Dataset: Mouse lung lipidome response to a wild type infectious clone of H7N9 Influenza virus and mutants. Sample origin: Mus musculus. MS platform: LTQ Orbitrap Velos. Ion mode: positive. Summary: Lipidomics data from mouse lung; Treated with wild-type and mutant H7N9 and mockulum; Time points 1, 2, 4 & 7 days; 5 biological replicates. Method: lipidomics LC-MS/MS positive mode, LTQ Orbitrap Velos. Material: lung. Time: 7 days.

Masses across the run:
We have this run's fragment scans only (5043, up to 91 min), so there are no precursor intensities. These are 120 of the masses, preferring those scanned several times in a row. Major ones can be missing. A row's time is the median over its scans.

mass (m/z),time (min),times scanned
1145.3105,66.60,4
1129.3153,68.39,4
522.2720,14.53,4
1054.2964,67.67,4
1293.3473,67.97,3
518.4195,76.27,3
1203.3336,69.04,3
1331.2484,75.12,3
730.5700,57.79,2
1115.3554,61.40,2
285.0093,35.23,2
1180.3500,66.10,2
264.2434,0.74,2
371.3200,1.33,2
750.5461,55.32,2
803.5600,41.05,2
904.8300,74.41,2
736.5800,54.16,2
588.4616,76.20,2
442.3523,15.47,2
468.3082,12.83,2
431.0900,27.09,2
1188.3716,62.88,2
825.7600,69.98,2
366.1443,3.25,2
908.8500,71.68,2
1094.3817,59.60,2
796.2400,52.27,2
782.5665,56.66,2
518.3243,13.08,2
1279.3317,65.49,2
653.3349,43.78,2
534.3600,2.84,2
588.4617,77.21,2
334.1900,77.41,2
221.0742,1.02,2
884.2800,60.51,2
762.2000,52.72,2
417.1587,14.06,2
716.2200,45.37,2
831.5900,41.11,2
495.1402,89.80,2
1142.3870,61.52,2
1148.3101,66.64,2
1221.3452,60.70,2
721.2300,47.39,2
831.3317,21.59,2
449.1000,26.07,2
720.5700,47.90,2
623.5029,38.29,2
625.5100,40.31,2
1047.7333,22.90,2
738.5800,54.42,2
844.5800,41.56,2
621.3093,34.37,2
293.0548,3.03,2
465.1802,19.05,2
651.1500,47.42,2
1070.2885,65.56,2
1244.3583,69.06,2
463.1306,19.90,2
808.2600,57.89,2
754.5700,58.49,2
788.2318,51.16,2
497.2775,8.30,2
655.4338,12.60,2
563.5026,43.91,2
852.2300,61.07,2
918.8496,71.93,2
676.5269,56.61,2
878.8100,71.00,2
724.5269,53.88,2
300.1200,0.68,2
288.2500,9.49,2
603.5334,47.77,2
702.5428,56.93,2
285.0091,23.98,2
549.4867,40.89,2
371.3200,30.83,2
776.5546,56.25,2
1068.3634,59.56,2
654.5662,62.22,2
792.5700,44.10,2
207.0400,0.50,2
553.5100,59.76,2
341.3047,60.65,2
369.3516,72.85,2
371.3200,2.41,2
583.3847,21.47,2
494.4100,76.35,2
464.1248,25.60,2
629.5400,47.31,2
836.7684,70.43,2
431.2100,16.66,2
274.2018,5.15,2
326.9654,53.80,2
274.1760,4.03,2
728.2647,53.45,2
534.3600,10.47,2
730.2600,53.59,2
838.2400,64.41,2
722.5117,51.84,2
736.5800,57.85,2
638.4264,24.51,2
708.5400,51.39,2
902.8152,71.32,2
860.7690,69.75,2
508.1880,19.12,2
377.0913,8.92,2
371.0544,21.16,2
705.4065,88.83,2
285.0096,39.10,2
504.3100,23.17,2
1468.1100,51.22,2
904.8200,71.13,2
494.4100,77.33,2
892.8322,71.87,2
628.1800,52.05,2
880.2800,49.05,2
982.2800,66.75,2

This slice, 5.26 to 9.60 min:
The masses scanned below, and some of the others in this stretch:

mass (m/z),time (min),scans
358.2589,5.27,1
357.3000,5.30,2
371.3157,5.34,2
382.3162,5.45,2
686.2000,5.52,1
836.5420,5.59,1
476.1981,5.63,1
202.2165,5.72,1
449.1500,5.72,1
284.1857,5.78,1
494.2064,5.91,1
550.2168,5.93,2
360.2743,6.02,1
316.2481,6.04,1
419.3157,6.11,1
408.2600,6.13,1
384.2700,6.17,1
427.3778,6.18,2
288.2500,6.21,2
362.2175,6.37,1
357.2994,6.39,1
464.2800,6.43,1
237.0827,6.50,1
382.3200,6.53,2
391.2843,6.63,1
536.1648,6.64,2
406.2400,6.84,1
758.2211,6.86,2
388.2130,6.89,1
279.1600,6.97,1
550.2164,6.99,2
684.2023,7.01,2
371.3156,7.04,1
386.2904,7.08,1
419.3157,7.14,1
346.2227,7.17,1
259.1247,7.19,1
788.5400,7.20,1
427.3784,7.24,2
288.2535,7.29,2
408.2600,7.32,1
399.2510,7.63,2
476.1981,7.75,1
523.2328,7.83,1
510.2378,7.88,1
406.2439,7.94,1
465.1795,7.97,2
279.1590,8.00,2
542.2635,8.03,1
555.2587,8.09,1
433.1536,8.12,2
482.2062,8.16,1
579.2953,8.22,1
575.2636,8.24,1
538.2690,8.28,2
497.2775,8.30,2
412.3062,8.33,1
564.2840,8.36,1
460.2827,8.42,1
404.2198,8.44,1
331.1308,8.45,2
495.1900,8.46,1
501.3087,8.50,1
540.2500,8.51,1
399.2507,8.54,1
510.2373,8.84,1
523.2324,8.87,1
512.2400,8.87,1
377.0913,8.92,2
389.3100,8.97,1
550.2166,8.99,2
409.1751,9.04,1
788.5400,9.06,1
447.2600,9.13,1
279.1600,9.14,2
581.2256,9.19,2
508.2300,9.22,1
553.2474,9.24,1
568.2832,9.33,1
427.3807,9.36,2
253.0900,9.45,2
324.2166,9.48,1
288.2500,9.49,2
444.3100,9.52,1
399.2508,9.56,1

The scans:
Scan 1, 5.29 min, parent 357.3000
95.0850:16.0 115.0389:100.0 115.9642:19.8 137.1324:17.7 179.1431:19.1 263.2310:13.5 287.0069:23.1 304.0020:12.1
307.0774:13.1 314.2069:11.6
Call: Tentative composition C21H41O4+.
Annotated peaks: 179.1431 C12H19O+ | 137.1324 C10H17+ | 115.0389 C5H7O3+ | 95.0850 C7H11+

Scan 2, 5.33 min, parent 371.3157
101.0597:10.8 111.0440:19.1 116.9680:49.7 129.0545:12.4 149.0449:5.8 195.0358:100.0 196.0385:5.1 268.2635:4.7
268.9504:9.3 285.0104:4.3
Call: Ion formula C22H43O4+; adduct and structure open. Much of the strong signal is not assigned to this ion.

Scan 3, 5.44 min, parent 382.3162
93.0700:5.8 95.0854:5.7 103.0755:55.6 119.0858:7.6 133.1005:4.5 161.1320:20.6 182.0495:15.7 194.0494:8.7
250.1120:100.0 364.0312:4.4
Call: Fragments with one fitting formula: 161.1320 C12H17+, 119.0858 C9H11+, 103.0755 C5H11O2+, 95.0854 C7H11+, 93.0700 C7H9+.

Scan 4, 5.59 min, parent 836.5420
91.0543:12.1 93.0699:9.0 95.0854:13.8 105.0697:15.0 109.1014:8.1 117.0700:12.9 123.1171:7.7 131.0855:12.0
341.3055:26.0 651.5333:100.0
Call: Lipid: PS 40:6 (C46H78NO10P, [M+H]+).
Annotated peaks: 341.3055 C21H41O3+ | 131.0855 C10H11+ | 123.1171 C9H15+ | 117.0700 C9H9+ | 109.1014 C8H13+ | 105.0697 C8H9+ | 95.0854 C7H11+ | 93.0699 C7H9+ | 91.0543 C7H7+

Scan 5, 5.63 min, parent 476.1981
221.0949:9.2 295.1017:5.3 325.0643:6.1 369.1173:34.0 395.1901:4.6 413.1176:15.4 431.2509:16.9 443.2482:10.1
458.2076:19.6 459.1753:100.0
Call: Ranked ion formulas (unconfirmed): C27H30N3O3S+ 0.30.

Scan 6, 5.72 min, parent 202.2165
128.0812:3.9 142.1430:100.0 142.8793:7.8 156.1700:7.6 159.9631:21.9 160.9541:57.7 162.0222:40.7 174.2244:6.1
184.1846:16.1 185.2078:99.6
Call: Tentative composition C12H28NO+. Much of the strong signal is not assigned to this ion.

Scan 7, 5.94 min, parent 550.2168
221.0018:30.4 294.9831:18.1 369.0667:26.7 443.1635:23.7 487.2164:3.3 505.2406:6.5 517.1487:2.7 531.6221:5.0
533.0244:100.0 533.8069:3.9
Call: Reads as siloxane background ion. A better scan would help confirm this.

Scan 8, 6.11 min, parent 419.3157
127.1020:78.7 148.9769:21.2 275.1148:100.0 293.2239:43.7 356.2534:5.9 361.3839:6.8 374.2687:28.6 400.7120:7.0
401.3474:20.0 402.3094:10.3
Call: Tentative composition C26H43O4+. A better scan would help confirm this. Much of the strong signal is not assigned to this ion.

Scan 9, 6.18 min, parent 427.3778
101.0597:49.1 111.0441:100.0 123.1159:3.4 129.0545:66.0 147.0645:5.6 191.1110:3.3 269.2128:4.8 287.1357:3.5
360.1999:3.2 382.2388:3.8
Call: Likely formula C26H50O4 ([M+H]+, ion C26H51O4+).
Annotated peaks: 147.0645 C6H11O4+ | 129.0545 C6H9O3+ | 111.0441 C6H7O2+ | 101.0597 C5H9O2+
Structure candidates for C26H50O4 [M+H]+, most likely first: bis(8-methylnonyl) hexanedioate, CC(C)CCCCCCCOC(=O)CCCCC(=O)OCCCCCCCC(C)C (21%) | didecyl hexanedioate, CCCCCCCCCCOC(=O)CCCCC(=O)OCCCCCCCCCC (8%) | bis(5-methyl-2-propan-2-ylhexyl) hexanedioate, CC(C)CCC(COC(=O)CCCCC(=O)OCC(CCC(C)C)C(C)C)C(C)C (3%) | other (68%)

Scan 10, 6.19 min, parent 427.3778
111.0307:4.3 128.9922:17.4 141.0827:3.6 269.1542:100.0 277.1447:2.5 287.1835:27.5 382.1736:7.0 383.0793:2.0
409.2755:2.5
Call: Ion formula C26H51O4+; adduct and structure open. A better scan would help confirm this. Much of the strong signal is not assigned to this ion.

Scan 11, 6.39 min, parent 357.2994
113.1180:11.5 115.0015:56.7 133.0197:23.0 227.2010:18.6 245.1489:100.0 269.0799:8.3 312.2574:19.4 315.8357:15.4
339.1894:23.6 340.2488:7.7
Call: Tentative composition C21H41O4+. Much of the strong signal is not assigned to this ion.

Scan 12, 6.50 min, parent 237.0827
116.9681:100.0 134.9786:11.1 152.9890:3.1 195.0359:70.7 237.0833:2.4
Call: Reads as inorganic or metal-containing ion.

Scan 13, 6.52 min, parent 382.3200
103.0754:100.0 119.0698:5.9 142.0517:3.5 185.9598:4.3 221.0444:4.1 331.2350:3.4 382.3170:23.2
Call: Fragments with one fitting formula: 119.0698 C5H11O3+, 103.0754 C5H11O2+.

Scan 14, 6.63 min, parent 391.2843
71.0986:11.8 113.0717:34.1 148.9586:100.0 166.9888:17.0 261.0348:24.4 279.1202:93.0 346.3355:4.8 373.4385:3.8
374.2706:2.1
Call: Tentative composition C24H39O4+. A better scan would help confirm this. Much of the strong signal is not assigned to this ion.

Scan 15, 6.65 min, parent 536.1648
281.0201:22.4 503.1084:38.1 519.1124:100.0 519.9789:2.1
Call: Reads as siloxane background ion. A better scan would help confirm this.

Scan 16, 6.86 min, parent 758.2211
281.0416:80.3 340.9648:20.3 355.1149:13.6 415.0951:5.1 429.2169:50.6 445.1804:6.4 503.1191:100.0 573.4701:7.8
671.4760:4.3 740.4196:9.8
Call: Reads as siloxane background ion. A better scan would help confirm this.

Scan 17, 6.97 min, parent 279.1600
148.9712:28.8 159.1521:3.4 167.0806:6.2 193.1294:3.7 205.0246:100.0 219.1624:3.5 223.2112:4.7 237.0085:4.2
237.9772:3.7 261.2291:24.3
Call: Tentative composition C16H23O4+. A better scan would help confirm this. Much of the strong signal is not assigned to this ion.

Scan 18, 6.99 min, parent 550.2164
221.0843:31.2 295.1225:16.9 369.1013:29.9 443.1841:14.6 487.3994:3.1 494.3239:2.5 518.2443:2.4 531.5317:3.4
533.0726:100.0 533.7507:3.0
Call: Reads as siloxane background ion. A better scan would help confirm this.

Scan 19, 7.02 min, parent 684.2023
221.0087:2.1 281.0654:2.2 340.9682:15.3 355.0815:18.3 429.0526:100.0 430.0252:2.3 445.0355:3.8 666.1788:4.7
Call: Reads as siloxane background ion. A better scan would help confirm this.

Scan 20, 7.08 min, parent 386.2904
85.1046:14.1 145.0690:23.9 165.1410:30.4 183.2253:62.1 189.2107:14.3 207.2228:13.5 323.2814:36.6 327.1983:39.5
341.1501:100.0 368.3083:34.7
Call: Tentative composition C21H40NO5+. A better scan would help confirm this. Much of the strong signal is not assigned to this ion.

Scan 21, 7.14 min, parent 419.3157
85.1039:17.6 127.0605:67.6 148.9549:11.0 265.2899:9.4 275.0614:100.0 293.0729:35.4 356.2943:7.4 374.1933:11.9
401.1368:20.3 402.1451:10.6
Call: Tentative composition C26H43O4+. A better scan would help confirm this. Much of the strong signal is not assigned to this ion.

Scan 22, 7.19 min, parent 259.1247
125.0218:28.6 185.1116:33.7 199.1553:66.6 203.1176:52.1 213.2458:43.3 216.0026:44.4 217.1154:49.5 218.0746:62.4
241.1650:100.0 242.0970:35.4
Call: Neutral losses: C2H2O to 217.1154.

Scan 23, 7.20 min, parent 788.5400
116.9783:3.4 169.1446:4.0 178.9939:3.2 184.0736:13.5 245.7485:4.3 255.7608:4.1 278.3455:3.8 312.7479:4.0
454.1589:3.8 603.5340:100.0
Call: [M+H]+ of PS 36:2, C42H78NO10P (rule-based lipid annotation).
Annotated peaks: 603.5340 C39H71O4+

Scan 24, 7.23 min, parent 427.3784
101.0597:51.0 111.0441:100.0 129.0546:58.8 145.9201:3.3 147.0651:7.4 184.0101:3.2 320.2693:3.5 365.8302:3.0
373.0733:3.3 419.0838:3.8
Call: Likely formula C26H50O4 ([M+H]+, ion C26H51O4+).
Annotated peaks: 147.0651 C6H11O4+ | 129.0546 C6H9O3+ | 111.0441 C6H7O2+ | 101.0597 C5H9O2+
Structure candidates for C26H50O4 [M+H]+, most likely first: bis(8-methylnonyl) hexanedioate, CC(C)CCCCCCCOC(=O)CCCCC(=O)OCCCCCCCC(C)C (21%) | didecyl hexanedioate, CCCCCCCCCCOC(=O)CCCCC(=O)OCCCCCCCCCC (8%) | bis(5-methyl-2-propan-2-ylhexyl) hexanedioate, CC(C)CCC(COC(=O)CCCCC(=O)OCC(CCC(C)C)C(C)C)C(C)C (3%) | other (68%)

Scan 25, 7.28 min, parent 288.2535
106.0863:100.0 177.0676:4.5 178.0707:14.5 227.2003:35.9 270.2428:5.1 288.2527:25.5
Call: Likely Lauryl diethanolamide, CCCCCCCCCCCC(=O)N(CCO)CCO or a close isomer (C16H33NO3, [M+H]+).
Annotated peaks: 288.2527 C16H34NO3+ (precursor) | 270.2428 C16H32NO2+ | 227.2003 C14H27O2+ | 106.0863 C4H12NO2+
Structure candidates for C16H33NO3 [M+H]+, most likely first: Lauryl diethanolamide, CCCCCCCCCCCC(=O)N(CCO)CCO (43%) | other (57%)

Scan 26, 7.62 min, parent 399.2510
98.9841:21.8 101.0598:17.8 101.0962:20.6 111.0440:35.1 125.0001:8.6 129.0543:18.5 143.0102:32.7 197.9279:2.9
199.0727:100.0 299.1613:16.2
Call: Likely Tri(butoxyethyl)phosphate, CCCCOCCOP(=O)(OCCOCCCC)OCCOCCCC or a close isomer (C18H39O7P, [M+H]+).
Annotated peaks: 299.1613 C12H28O6P+ | 199.0727 C6H16O5P+ | 143.0102 C2H8O5P+ | 129.0543 C6H9O3+ | 125.0001 C2H6O4P+ | 111.0440 C6H7O2+ | 101.0962 C6H13O+ | 101.0598 C5H9O2+ | 98.9841 H4O4P+
Structure candidates for C18H39O7P [M+H]+, most likely first: Tri(butoxyethyl)phosphate, CCCCOCCOP(=O)(OCCOCCCC)OCCOCCCC (44%) | other (56%)

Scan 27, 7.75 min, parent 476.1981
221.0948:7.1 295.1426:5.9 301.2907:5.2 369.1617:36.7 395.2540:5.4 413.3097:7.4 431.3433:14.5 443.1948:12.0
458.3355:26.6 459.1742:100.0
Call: Ranked ion formulas (unconfirmed): C24H28F2N3O5+ 0.14.

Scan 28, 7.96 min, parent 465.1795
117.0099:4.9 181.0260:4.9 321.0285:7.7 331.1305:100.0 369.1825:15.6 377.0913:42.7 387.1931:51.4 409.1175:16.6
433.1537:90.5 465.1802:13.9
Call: Neutral losses: CH4O to 433.1537, C4H8 to 409.1175. Ranked ion formulas (unconfirmed): C20H35O8P2+ 0.60. If right, neutral C20H34O8P2, [M+H]+. If C20H35O8P2+: assigned ions: 433.1537 C19H31O7P2+, 409.1175 C16H27O8P2+, 377.0913 C15H23O7P2+, 369.1825 C19H30O5P+, 321.0285 C11H15O7P2+, 181.0260 C5H10O5P+.

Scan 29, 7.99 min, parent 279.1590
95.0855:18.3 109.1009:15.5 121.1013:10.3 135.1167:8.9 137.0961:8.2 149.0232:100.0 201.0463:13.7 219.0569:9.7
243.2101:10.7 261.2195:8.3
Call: Likely formula C16H22O4 ([M+H]+, ion C16H23O4+). A better scan would help confirm this.
Annotated peaks: 149.0232 C8H5O3+ | 137.0961 C9H13O+ | 135.1167 C10H15+ | 121.1013 C9H13+ | 109.1009 C8H13+ | 95.0855 C7H11+

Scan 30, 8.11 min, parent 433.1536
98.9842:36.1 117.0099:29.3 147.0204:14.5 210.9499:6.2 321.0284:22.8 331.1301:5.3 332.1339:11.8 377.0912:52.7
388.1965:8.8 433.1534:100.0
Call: Tentative composition C19H31O7P2+.
Annotated peaks: 433.1534 C19H31O7P2+ (precursor) | 377.0912 C15H23O7P2+ | 321.0284 C11H15O7P2+ | 147.0204 C5H8O3P+ | 98.9842 H4O4P+
Structure candidates for C19H30O7P2 [M+H]+, most likely first: CC(C)(C)c1ccc(OP2(=O)OCC3(COP(=O)(O)C3)CO2)c(C(C)(C)C)c1 (in silico) (13%) | other (87%)

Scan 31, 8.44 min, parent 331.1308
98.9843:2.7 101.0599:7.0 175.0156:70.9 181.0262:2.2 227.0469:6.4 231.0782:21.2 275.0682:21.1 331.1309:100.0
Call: Tentative composition C15H24O6P+.
Annotated peaks: 331.1309 C15H24O6P+ (precursor) | 275.0682 C11H16O6P+ | 231.0782 C10H16O4P+ | 227.0469 C10H12O4P+ | 175.0156 C6H8O4P+ | 101.0599 C5H9O2+
Structure candidates for C15H23O6P [M+H]+, most likely first: CCCCOP(=O)(OCC1(CO)COC1)Oc1ccccc1 (in silico) (15%) | other (85%)

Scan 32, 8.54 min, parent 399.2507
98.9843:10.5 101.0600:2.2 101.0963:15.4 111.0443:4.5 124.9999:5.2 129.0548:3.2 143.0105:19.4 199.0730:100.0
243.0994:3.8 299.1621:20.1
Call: [M+H]+ of C18H39O7P. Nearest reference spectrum Tri(butoxyethyl)phosphate, CCCCOCCOP(=O)(OCCOCCCC)OCCOCCCC; the fit is partial, so an isomer is as likely.
Annotated peaks: 299.1621 C12H28O6P+ | 243.0994 C8H20O6P+ | 199.0730 C6H16O5P+ | 143.0105 C2H8O5P+ | 124.9999 C2H6O4P+ | 101.0963 C6H13O+ | 98.9843 H4O4P+

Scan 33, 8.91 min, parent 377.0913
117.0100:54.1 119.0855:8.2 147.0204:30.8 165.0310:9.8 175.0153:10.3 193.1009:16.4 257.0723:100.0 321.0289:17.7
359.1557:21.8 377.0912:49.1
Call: Neutral losses: C4H8 to 321.0289. Fragments with one fitting formula: 119.0855 C9H11+.

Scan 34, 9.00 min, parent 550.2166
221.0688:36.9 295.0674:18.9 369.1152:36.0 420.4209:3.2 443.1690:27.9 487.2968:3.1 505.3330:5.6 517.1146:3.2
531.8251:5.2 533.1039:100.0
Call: Reads as siloxane background ion. A better scan would help confirm this.

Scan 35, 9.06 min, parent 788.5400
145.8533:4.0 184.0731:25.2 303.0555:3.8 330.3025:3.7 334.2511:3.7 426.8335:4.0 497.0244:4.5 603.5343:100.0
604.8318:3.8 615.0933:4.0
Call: PS 36:2, C42H78NO10P, [M+H]+; phosphatidylserine by its class-specific fragments. Only the total of carbons and double bonds is known.
Annotated peaks: 603.5343 C39H71O4+

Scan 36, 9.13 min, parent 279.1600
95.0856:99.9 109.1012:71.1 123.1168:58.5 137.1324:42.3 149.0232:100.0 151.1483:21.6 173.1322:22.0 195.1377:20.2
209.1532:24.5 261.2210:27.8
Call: Likely formula C16H22O4 ([M+H]+, ion C16H23O4+).
Annotated peaks: 209.1532 C13H21O2+ | 195.1377 C12H19O2+ | 173.1322 C13H17+ | 151.1483 C11H19+ | 149.0232 C8H5O3+ | 137.1324 C10H17+ | 123.1168 C9H15+ | 109.1012 C8H13+ | 95.0856 C7H11+

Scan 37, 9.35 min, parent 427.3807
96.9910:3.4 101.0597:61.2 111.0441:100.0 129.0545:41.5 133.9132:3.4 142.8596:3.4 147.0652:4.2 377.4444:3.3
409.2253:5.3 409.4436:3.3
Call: Likely formula C26H50O4 ([M+H]+, ion C26H51O4+). Class: Fatty Acyls.
Annotated peaks: 147.0652 C6H11O4+ | 129.0545 C6H9O3+ | 111.0441 C6H7O2+ | 101.0597 C5H9O2+
Structure candidates for C26H50O4 [M+H]+, most likely first: bis(8-methylnonyl) hexanedioate, CC(C)CCCCCCCOC(=O)CCCCC(=O)OCCCCCCCC(C)C (21%) | didecyl hexanedioate, CCCCCCCCCCOC(=O)CCCCC(=O)OCCCCCCCCCC (8%) | bis(5-methyl-2-propan-2-ylhexyl) hexanedioate, CC(C)CCC(COC(=O)CCCCC(=O)OCC(CCC(C)C)C(C)C)C(C)C (3%) | other (68%)

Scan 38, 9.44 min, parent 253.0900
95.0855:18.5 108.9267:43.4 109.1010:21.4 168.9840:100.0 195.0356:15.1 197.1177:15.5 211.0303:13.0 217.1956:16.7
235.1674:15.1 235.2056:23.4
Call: Fragments with one fitting formula: 109.1010 C8H13+, 95.0855 C7H11+.

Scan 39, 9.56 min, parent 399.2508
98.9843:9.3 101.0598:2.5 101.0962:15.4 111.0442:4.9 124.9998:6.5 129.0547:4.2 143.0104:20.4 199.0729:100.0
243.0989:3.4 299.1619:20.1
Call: Tentative: Tri(butoxyethyl)phosphate (C18H39O7P, [M+H]+), CCCCOCCOP(=O)(OCCOCCCC)OCCOCCCC, or a close isomer.
Annotated peaks: 299.1619 C12H28O6P+ | 243.0989 C8H20O6P+ | 199.0729 C6H16O5P+ | 143.0104 C2H8O5P+ | 124.9998 C2H6O4P+ | 101.0962 C6H13O+ | 98.9843 H4O4P+

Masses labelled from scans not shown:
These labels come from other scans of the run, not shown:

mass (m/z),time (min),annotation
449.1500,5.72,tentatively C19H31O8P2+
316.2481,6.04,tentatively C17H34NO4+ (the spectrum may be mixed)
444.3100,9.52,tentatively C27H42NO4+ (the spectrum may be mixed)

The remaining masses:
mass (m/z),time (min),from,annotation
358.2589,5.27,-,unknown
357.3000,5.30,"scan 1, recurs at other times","tentatively C21H41O4+ (perhaps background, or a peak's tail)"
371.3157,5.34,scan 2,probably C22H43O4+ (the spectrum may be mixed)
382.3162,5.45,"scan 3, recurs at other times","unknown (perhaps background, or a peak's tail)"
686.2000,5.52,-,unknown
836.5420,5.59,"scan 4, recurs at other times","PS 40:6, C46H78NO10P [M+H]+ (perhaps background, or a peak's tail)"
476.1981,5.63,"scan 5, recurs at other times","unknown (perhaps background, or a peak's tail)"
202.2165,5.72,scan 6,tentatively C12H28NO+ (the spectrum may be mixed)
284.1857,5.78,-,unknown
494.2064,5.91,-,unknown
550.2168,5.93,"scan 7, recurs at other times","probably a siloxane background ion (perhaps background, or a peak's tail)"
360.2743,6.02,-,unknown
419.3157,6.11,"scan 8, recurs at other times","tentatively C26H43O4+ (the spectrum may be mixed) (perhaps background, or a peak's tail)"
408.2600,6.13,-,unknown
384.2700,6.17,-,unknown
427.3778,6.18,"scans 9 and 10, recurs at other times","probably C26H50O4 [M+H]+ (perhaps background, or a peak's tail)"
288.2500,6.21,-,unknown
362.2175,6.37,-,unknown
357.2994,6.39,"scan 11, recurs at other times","tentatively C21H41O4+ (the spectrum may be mixed) (perhaps background, or a peak's tail)"
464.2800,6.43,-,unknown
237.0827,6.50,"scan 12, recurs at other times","probably an inorganic or metal-containing ion (perhaps background, or a peak's tail)"
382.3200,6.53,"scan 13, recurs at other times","unknown (perhaps background, or a peak's tail)"
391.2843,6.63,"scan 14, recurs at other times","tentatively C24H39O4+ (the spectrum may be mixed) (perhaps background, or a peak's tail)"
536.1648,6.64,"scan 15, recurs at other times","probably a siloxane background ion (perhaps background, or a peak's tail)"
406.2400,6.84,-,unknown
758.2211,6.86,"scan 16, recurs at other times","probably a siloxane background ion (perhaps background, or a peak's tail)"
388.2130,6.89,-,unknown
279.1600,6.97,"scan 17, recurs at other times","tentatively C16H23O4+ (the spectrum may be mixed) (perhaps background, or a peak's tail)"
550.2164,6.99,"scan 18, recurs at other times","probably a siloxane background ion (perhaps background, or a peak's tail)"
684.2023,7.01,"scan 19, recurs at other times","probably a siloxane background ion (perhaps background, or a peak's tail)"
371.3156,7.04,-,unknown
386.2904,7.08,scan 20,tentatively C21H40NO5+ (the spectrum may be mixed)
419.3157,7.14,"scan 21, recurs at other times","tentatively C26H43O4+ (the spectrum may be mixed) (perhaps background, or a peak's tail)"
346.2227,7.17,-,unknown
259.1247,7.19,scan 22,unknown
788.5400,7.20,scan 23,"PS 36:2, C42H78NO10P [M+H]+"
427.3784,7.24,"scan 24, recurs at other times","probably C26H50O4 [M+H]+ (perhaps background, or a peak's tail)"
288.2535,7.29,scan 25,"likely Lauryl diethanolamide or an isomer, C16H33NO3 [M+H]+, usually a lab contaminant"
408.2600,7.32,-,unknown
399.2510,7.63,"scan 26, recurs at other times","likely Tri(butoxyethyl)phosphate or an isomer, C18H39O7P [M+H]+, usually a lab contaminant (perhaps background, or a peak's tail)"
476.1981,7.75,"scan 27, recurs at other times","unknown (perhaps background, or a peak's tail)"
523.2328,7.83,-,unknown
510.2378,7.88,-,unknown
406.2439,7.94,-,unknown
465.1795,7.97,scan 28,unknown
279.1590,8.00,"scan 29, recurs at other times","probably C16H22O4 [M+H]+ (perhaps background, or a peak's tail)"
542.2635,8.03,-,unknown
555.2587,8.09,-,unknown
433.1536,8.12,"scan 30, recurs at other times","tentatively C19H31O7P2+ (perhaps background, or a peak's tail)"
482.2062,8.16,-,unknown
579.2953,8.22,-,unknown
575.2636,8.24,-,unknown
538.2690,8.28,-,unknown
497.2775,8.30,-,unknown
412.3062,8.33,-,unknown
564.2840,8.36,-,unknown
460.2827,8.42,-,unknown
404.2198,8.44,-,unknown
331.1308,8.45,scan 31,tentatively C15H24O6P+
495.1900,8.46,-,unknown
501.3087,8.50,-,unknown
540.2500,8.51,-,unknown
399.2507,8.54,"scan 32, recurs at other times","tentatively Tri(butoxyethyl)phosphate or an isomer, C18H39O7P [M+H]+, usually a lab contaminant (perhaps background, or a peak's tail)"
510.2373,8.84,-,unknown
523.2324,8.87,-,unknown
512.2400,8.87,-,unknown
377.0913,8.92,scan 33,unknown
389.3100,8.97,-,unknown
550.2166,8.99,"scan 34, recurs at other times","probably a siloxane background ion (perhaps background, or a peak's tail)"
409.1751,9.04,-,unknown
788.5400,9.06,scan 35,"PS 36:2, C42H78NO10P [M+H]+"
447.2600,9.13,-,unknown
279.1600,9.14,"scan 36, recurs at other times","probably C16H22O4 [M+H]+ (perhaps background, or a peak's tail)"
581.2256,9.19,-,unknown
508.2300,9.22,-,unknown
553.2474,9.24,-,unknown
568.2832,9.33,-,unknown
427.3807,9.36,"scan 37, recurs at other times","probably C26H50O4 [M+H]+ (perhaps background, or a peak's tail)"
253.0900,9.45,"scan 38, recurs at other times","unknown (perhaps background, or a peak's tail)"
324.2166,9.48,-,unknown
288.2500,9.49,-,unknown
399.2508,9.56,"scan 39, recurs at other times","tentatively Tri(butoxyethyl)phosphate or an isomer, C18H39O7P [M+H]+, usually a lab contaminant (perhaps background, or a peak's tail)"